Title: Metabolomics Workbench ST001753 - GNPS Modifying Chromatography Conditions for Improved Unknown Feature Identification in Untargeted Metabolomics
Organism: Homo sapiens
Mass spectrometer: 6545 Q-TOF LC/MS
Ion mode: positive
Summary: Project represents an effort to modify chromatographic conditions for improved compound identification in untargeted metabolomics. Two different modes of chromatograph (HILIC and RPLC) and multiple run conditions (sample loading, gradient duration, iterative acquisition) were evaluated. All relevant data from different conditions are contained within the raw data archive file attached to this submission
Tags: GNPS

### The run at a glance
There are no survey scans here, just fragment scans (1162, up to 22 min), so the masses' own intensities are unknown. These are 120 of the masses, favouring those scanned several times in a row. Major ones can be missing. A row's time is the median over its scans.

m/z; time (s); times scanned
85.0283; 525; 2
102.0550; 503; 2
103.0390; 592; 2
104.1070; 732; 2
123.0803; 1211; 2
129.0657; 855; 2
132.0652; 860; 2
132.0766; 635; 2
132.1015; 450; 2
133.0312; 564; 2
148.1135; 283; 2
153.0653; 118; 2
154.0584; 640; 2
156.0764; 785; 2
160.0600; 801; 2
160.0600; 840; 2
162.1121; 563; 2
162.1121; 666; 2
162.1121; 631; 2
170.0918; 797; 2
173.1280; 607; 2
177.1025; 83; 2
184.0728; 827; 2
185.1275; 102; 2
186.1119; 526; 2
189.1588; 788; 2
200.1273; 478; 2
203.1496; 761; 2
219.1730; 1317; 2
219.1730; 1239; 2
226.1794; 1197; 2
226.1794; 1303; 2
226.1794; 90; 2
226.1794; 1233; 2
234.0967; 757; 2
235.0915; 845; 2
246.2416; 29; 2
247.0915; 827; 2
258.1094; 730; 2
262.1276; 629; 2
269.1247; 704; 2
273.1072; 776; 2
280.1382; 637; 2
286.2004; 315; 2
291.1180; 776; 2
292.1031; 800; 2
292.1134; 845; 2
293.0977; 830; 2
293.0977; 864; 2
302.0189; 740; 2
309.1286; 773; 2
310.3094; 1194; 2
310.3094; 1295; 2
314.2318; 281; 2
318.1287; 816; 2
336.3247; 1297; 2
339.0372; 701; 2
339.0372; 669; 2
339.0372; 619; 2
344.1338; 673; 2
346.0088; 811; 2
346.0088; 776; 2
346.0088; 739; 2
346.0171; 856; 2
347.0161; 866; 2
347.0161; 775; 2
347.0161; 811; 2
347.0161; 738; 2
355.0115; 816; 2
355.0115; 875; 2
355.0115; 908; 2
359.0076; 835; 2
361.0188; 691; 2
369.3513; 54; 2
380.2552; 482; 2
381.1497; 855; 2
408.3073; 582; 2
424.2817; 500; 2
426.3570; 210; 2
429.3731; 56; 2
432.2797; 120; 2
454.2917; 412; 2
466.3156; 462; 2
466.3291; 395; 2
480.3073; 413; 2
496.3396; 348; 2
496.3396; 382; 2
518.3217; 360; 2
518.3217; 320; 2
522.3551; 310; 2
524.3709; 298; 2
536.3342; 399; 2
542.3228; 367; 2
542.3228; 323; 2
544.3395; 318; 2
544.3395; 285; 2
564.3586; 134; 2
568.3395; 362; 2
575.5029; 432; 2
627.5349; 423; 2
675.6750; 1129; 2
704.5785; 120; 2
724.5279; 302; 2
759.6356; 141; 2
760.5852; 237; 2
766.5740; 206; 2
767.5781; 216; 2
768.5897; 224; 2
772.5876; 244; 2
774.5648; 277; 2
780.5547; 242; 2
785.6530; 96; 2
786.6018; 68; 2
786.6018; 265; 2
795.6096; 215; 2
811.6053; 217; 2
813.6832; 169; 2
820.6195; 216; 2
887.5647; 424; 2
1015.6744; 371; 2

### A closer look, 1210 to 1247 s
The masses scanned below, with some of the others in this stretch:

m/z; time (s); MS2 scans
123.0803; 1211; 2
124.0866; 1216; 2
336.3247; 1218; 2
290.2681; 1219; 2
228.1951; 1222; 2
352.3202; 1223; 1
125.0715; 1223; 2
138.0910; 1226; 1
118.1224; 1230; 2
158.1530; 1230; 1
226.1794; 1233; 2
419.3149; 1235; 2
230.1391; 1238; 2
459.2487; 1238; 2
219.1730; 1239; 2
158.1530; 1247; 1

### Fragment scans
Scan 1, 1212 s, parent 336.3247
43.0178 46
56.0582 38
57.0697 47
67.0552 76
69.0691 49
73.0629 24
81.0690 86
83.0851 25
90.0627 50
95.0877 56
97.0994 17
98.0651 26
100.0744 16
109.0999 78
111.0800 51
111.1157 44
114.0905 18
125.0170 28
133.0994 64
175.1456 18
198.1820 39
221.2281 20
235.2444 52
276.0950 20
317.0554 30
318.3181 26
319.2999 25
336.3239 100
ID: Best ion formula, uncertain: C22H42NO+.

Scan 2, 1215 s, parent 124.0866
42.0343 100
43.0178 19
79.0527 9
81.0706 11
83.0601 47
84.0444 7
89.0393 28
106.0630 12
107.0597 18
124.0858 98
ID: Composition C6H10N3+; not identified further. Estimated probability 1.00.
Peak formulas, by exact mass: 42.0343 = C2H4N+ (C4H6N2 lost) | 83.0601 = C4H7N2+ (C2H3N lost) | 107.0597 = C6H7N2+ (NH3 lost) | 124.0858 = C6H10N3+ precursor

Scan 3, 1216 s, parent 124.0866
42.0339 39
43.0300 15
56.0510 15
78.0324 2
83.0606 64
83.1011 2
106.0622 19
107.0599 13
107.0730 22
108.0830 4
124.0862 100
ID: Composition C6H10N3+; not identified further. Estimated probability 1.00.
Peak formulas, by exact mass: 42.0339 = C2H4N+ (C4H6N2 lost) | 83.0606 = C4H7N2+ (C2H3N lost) | 107.0599 = C6H7N2+ (NH3 lost) | 124.0862 = C6H10N3+ precursor

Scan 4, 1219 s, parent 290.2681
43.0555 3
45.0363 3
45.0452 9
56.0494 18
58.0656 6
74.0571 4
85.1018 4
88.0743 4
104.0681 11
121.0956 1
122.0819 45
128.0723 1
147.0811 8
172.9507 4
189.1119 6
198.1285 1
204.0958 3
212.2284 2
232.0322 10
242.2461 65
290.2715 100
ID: Ranked ion formulas (unconfirmed): C16H36NO3+ 0.64. Assuming C16H36NO3+: assigned ions: 242.2461 C15H32NO+, 122.0819 C4H12NO3+, 85.1018 C6H13+, 58.0656 C3H8N+, 56.0494 C3H6N+. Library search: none.

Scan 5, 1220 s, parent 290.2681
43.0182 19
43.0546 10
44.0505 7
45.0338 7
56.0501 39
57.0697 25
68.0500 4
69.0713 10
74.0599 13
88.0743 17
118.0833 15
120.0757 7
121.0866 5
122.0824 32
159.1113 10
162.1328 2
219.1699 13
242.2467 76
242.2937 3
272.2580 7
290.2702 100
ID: Tentatively N,N-bis(2-hydroxyethyl)dodecan-1-amine oxide, CCCCCCCCCCCC[N+]([O-])(CCO)CCO or a related isomer (C16H35NO3, [M+H]+). Estimated probability 0.50. Class: Organonitrogen compounds.
Structure candidates for C16H35NO3 [M+H]+, most likely first: N,N-bis(2-hydroxyethyl)dodecan-1-amine oxide, CCCCCCCCCCCC[N+]([O-])(CCO)CCO (38%) | something else (62%)
Peak formulas, by exact mass: 43.0182 = C2H3O+ | 43.0546 = C3H7+ | 45.0338 = C2H5O+ | 56.0501 = C3H6N+ | 57.0697 = C4H9+ | 68.0500 = C4H6N+ | 74.0599 = C3H8NO+ | 121.0866 = C5H13O3+ (C11H23N lost) | 242.2467 = C15H32NO+ (CH4O2 lost) | 272.2580 = C16H34NO2+ (H2O lost) | 290.2702 = C16H36NO3+ precursor

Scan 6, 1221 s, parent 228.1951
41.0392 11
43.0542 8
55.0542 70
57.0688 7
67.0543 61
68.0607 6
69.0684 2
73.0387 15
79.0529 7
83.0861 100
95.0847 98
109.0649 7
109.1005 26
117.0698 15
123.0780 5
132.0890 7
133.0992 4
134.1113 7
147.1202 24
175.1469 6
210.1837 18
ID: Composition C13H26NO2+; not identified further. Estimated probability 1.00.
Peak formulas, by exact mass: 41.0392 = C3H5+ (C10H21NO2 lost) | 43.0542 = C3H7+ (C10H19NO2 lost) | 55.0542 = C4H7+ (C9H19NO2 lost) | 57.0688 = C4H9+ (C9H17NO2 lost) | 67.0543 = C5H7+ (C8H19NO2 lost) | 83.0861 = C6H11+ (C7H15NO2 lost) | 95.0847 = C7H11+ (C6H15NO2 lost) | 109.0649 = C7H9O+ | 109.1005 = C8H13+ (C5H13NO2 lost) | 117.0698 = C9H9+ | 175.1469 = C13H19+ (2 H2O + NH3 lost) | 210.1837 = C13H24NO+ (H2O lost)

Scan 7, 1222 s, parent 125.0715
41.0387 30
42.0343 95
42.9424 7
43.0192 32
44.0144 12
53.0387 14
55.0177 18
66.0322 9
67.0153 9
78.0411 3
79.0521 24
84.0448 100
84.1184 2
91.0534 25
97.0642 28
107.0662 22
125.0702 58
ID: Composition C6H9N2O+; not identified further. Estimated probability 0.91.
Peak formulas, by exact mass: 41.0387 = C3H5+ (C3H4N2O lost) | 42.0343 = C2H4N+ (C4H5NO lost) | 53.0387 = C4H5+ (C2H4N2O lost) | 55.0177 = C3H3O+ (C3H6N2 lost) | 84.0448 = C4H6NO+ (C2H3N lost) | 125.0702 = C6H9N2O+ precursor

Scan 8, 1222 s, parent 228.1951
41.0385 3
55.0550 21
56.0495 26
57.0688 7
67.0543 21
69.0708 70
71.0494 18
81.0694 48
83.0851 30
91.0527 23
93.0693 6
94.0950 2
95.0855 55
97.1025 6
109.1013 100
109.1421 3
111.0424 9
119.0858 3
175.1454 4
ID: Ion C13H26NO2+, likely [M+H]+ of C13H25NO2; structure open. Estimated probability 0.78.
Structure candidates for C13H25NO2 [M+H]+, most likely first: 13-aminotridec-8-enoic acid, NCCCCC=CCCCCCCC(=O)O (13%) | something else (87%)
Peak formulas, by exact mass: 55.0550 = C4H7+ (C9H19NO2 lost) | 56.0495 = C3H6N+ (C10H20O2 lost) | 57.0688 = C4H9+ (C9H17NO2 lost) | 67.0543 = C5H7+ (C8H19NO2 lost) | 71.0494 = C4H7O+ (C9H19NO lost) | 81.0694 = C6H9+ (C7H17NO2 lost) | 83.0851 = C6H11+ (C7H15NO2 lost) | 93.0693 = C7H9+ | 95.0855 = C7H11+ (C6H15NO2 lost) | 109.1013 = C8H13+ (C5H13NO2 lost)

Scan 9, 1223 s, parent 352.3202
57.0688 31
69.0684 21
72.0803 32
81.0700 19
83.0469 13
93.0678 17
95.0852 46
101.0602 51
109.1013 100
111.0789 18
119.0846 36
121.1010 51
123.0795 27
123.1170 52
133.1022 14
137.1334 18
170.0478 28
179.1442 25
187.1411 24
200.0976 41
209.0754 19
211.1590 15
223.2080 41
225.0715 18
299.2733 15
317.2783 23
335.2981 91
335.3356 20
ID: Composition C22H42NO2+; not identified further.

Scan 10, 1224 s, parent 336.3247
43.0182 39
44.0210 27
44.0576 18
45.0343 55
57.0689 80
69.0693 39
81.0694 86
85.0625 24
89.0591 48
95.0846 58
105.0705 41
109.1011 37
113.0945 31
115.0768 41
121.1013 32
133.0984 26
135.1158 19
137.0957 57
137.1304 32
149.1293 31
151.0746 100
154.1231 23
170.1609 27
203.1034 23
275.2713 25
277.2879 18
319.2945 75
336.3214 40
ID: Best ion formula, uncertain: C22H42NO+. A better scan would help confirm this. Estimated probability 0.80.
Peak formulas, by exact mass: 43.0182 = C2H3O+ | 45.0343 = C2H5O+ | 57.0689 = C4H9+ | 69.0693 = C5H9+ | 81.0694 = C6H9+ | 95.0846 = C7H11+ | 105.0705 = C8H9+ | 109.1011 = C8H13+ | 121.1013 = C9H13+ | 135.1158 = C10H15+ | 137.0957 = C9H13O+ (C13H29N lost) | 154.1231 = C9H16NO+ (C13H26 lost) | 275.2713 = C20H35+ (C2H7NO lost) | 277.2879 = C20H37+ (C2H5NO lost)

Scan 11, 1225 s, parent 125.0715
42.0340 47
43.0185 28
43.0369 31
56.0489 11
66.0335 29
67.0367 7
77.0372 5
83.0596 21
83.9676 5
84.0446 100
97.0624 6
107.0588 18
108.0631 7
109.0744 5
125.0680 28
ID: Composition C6H9N2O+; not identified further. Estimated probability 0.92.
Peak formulas, by exact mass: 42.0340 = C2H4N+ (C4H5NO lost) | 43.0185 = C2H3O+ (C4H6N2 lost) | 56.0489 = C3H6N+ (C3H3NO lost) | 66.0335 = C4H4N+ (C2H5NO lost) | 83.0596 = C4H7N2+ (C2H2O lost) | 84.0446 = C4H6NO+ (C2H3N lost)

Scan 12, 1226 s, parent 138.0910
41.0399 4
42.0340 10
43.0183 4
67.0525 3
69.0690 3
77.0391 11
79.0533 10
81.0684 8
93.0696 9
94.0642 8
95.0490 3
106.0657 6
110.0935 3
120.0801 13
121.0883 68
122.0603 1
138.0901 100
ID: Ion C8H12NO+, likely [M+H]+ of C8H11NO; structure open. Estimated probability 0.71.
Structure candidates, most likely first: 2,4,6-Trimethylpyridine 1-oxide, Cc1cc(C)[n+]([O-])c(C)c1 as [M+H]+ (12%) | 1-hydroxy-2,4,5-trimethylpyridin-1-ium, Cc1cc(C)[n+](O)cc1C as [M]+ (12%) | 1-hydroxy-2,3,6-trimethylpyridin-1-ium, Cc1ccc(C)[n+](O)c1C as [M]+ (9%) | 1-hydroxy-2,3,4-trimethylpyridin-1-ium, Cc1cc[n+](O)c(C)c1C as [M]+ (7%) | 2,3,5-trimethyl-1-oxidopyridin-1-ium, Cc1cc(C)c(C)[n+]([O-])c1 as [M+H]+ (4%) | something else (56%)
Peak formulas, by exact mass: 42.0340 = C2H4N+ (C6H8O lost) | 43.0183 = C2H3O+ (C6H9N lost) | 69.0690 = C5H9+ (C3H3NO lost) | 77.0391 = C6H5+ (C2H7NO lost) | 79.0533 = C6H7+ (C2H5NO lost) | 93.0696 = C7H9+ (CH3NO lost) | 94.0642 = C6H8N+ (C2H4O lost) | 95.0490 = C6H7O+ (C2H5N lost) | 106.0657 = C7H8N+ (CH4O lost) | 120.0801 = C8H10N+ (H2O lost) | 121.0883 = C8H11N+• | 138.0901 = C8H12NO+ precursor

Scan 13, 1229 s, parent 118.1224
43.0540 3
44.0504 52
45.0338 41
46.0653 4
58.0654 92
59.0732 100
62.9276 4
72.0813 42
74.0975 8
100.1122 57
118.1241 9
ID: Likely N,N-Diethylethanolamine, CCN(CC)CCO (C6H15NO, [M+H]+). Estimated probability 0.80. Class: Organonitrogen compounds.
Structure candidates for C6H15NO [M+H]+, most likely first: N,N-Diethylethanolamine, CCN(CC)CCO (80%) | something else (20%)
Peak formulas, by exact mass: 44.0504 = C2H6N+ (C4H10O lost) | 45.0338 = C2H5O+ (C4H11N lost) | 58.0654 = C3H8N+ (C3H8O lost) | 72.0813 = C4H10N+ (C2H6O lost) | 100.1122 = C6H14N+ (H2O lost)

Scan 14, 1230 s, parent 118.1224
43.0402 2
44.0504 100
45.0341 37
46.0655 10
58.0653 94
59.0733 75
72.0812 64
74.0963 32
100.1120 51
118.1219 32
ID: Level 2: N,N-Diethylethanolamine | C6H15NO | [M+H]+ | CCN(CC)CCO. Class: Organic nitrogen compounds / Organonitrogen compounds.
Peak formulas, by exact mass: 44.0504 = C2H6N+ (C4H10O lost) | 45.0341 = C2H5O+ (C4H11N lost) | 46.0655 = C2H8N+ (C4H8O lost) | 58.0653 = C3H8N+ (C3H8O lost) | 72.0812 = C4H10N+ (C2H6O lost) | 74.0963 = C4H12N+ (C2H4O lost) | 100.1120 = C6H14N+ (H2O lost) | 118.1219 = C6H16NO+ precursor

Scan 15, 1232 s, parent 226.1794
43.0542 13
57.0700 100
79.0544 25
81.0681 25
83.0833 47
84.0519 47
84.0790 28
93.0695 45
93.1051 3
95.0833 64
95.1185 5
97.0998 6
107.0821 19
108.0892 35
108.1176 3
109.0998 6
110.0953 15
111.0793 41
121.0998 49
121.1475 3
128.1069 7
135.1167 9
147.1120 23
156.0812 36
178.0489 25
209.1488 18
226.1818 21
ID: Composition C13H24NO2+; not identified further.

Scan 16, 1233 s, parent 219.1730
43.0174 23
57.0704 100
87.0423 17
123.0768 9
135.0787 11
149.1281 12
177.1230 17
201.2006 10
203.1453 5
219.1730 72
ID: Best ion formula, uncertain: C15H23O+. Estimated probability 0.50.
Peak formulas, by exact mass: 43.0174 = C2H3O+ (C13H20 lost) | 57.0704 = C4H9+ (C11H14O lost) | 219.1730 = C15H23O+ precursor

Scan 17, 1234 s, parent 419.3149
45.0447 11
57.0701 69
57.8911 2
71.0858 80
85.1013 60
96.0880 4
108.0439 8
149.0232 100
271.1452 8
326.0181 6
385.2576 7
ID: Ion C26H43O4+, likely [M+H]+ of C26H42O4; structure open. Estimated probability 0.96.
Peak formulas, by exact mass: 57.0701 = C4H9+ | 71.0858 = C5H11+ | 85.1013 = C6H13+ | 149.0232 = C8H5O3+

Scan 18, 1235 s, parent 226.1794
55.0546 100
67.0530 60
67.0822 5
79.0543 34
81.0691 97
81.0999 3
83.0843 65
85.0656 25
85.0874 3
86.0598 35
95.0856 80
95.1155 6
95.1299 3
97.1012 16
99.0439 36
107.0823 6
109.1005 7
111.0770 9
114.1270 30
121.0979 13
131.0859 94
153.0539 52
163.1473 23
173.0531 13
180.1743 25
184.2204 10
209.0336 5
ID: Composition C13H24NO2+; not identified further. Estimated probability 0.96.
Peak formulas, by exact mass: 55.0546 = C4H7+ (C9H17NO2 lost) | 79.0543 = C6H7+ (C7H17NO2 lost) | 81.0691 = C6H9+ (C7H15NO2 lost) | 85.0656 = C5H9O+ (C8H15NO lost) | 86.0598 = C4H8NO+ (C9H16O lost) | 95.0856 = C7H11+ (C6H13NO2 lost) | 97.1012 = C7H13+ (C6H11NO2 lost) | 99.0439 = C5H7O2+ (C8H17N lost) | 109.1005 = C8H13+ (C5H11NO2 lost) | 114.1270 = C7H16N+ (C6H8O2 lost) | 131.0859 = C10H11+ | 163.1473 = C12H19+ (CH5NO2 lost) | 180.1743 = C12H22N+ (CH2O2 lost)

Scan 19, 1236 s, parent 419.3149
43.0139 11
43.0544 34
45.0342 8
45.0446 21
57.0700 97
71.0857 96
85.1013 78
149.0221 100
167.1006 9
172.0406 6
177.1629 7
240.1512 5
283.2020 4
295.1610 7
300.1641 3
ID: Ion C26H43O4+, likely [M+H]+ of C26H42O4; structure open. Estimated probability 0.94. Class: Benzene and substituted derivatives.
Peak formulas, by exact mass: 43.0544 = C3H7+ | 45.0342 = C2H5O+ | 57.0700 = C4H9+ | 71.0857 = C5H11+ | 85.1013 = C6H13+ | 149.0221 = C8H5O3+ | 177.1629 = C13H21+

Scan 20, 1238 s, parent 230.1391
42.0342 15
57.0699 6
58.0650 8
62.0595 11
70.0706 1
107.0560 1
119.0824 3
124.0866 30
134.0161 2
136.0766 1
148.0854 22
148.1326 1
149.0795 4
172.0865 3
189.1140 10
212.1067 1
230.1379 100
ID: Small ions: 62.0595 C2H8NO+, 58.0650 C3H8N+, 57.0699 C4H9+, 42.0342 C2H4N+. No formula scored well. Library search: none.

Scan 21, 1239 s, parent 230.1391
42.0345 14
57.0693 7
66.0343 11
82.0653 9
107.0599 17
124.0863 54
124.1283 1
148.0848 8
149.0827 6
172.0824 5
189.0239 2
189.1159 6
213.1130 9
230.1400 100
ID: Composition C12H16N5+; not identified further. Estimated probability 0.94. Class: Diazines.
Peak formulas, by exact mass: 42.0345 = C2H4N+ (C10H12N4 lost) | 57.0693 = C4H9+ (C8H7N5 lost) | 66.0343 = C4H4N+ (C8H12N4 lost) | 82.0653 = C5H8N+ (C7H8N4 lost) | 107.0599 = C6H7N2+ (C6H9N3 lost) | 124.0863 = C6H10N3+ (C6H6N2 lost) | 149.0827 = C7H9N4+ (C5H7N lost) | 213.1130 = C12H13N4+ (NH3 lost) | 230.1400 = C12H16N5+ precursor

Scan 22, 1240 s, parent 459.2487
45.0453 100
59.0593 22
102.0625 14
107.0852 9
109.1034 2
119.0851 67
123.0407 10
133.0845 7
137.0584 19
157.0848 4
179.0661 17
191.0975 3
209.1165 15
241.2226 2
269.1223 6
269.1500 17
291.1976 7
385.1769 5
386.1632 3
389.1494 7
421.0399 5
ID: Small ions: 119.0851 C9H11+, 107.0852 C8H11+, 59.0593 C2H7N2+. No formula scored well. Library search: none.

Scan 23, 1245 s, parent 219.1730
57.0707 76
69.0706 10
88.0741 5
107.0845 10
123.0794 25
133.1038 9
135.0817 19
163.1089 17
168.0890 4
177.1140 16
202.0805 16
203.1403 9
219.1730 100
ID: Best ion formula, uncertain: C15H23O+. This spectrum alone may not be enough to confirm it. Estimated probability 0.75.
Peak formulas, by exact mass: 57.0707 = C4H9+ (C11H14O lost) | 69.0706 = C5H9+ (C10H14O lost) | 107.0845 = C8H11+ (C7H12O lost) | 123.0794 = C8H11O+ (C7H12 lost) | 219.1730 = C15H23O+ precursor

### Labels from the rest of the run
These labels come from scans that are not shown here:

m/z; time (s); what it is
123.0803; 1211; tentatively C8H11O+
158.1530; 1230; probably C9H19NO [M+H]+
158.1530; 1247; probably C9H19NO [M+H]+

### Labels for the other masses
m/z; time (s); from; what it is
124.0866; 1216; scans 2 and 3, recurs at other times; C6H10N3+ (perhaps background, or a peak's tail)
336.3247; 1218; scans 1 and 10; tentatively C22H42NO+
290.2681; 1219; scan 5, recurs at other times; tentatively N,N-bis(2-hydroxyethyl)dodecan-1-amine oxide or an isomer, C16H35NO3 [M+H]+, usually a lab contaminant (perhaps background, or a peak's tail)
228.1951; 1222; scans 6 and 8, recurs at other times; probably C13H25NO2 [M+H]+ (perhaps background, or a peak's tail)
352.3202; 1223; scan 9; probably C22H42NO2+
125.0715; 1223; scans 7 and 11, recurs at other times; C6H9N2O+ (perhaps background, or a peak's tail)
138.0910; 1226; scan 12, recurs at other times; probably C8H11NO [M+H]+ (perhaps background, or a peak's tail)
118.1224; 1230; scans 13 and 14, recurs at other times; likely N,N-Diethylethanolamine, C6H15NO [M+H]+, usually a lab contaminant (perhaps background, or a peak's tail)
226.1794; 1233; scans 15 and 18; probably C13H24NO2+
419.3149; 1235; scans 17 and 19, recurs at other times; probably C26H42O4 [M+H]+ (perhaps background, or a peak's tail)
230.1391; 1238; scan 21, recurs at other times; C12H16N5+ (perhaps background, or a peak's tail)
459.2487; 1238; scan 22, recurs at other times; unknown (perhaps background, or a peak's tail)
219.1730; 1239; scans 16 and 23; tentatively C15H23O+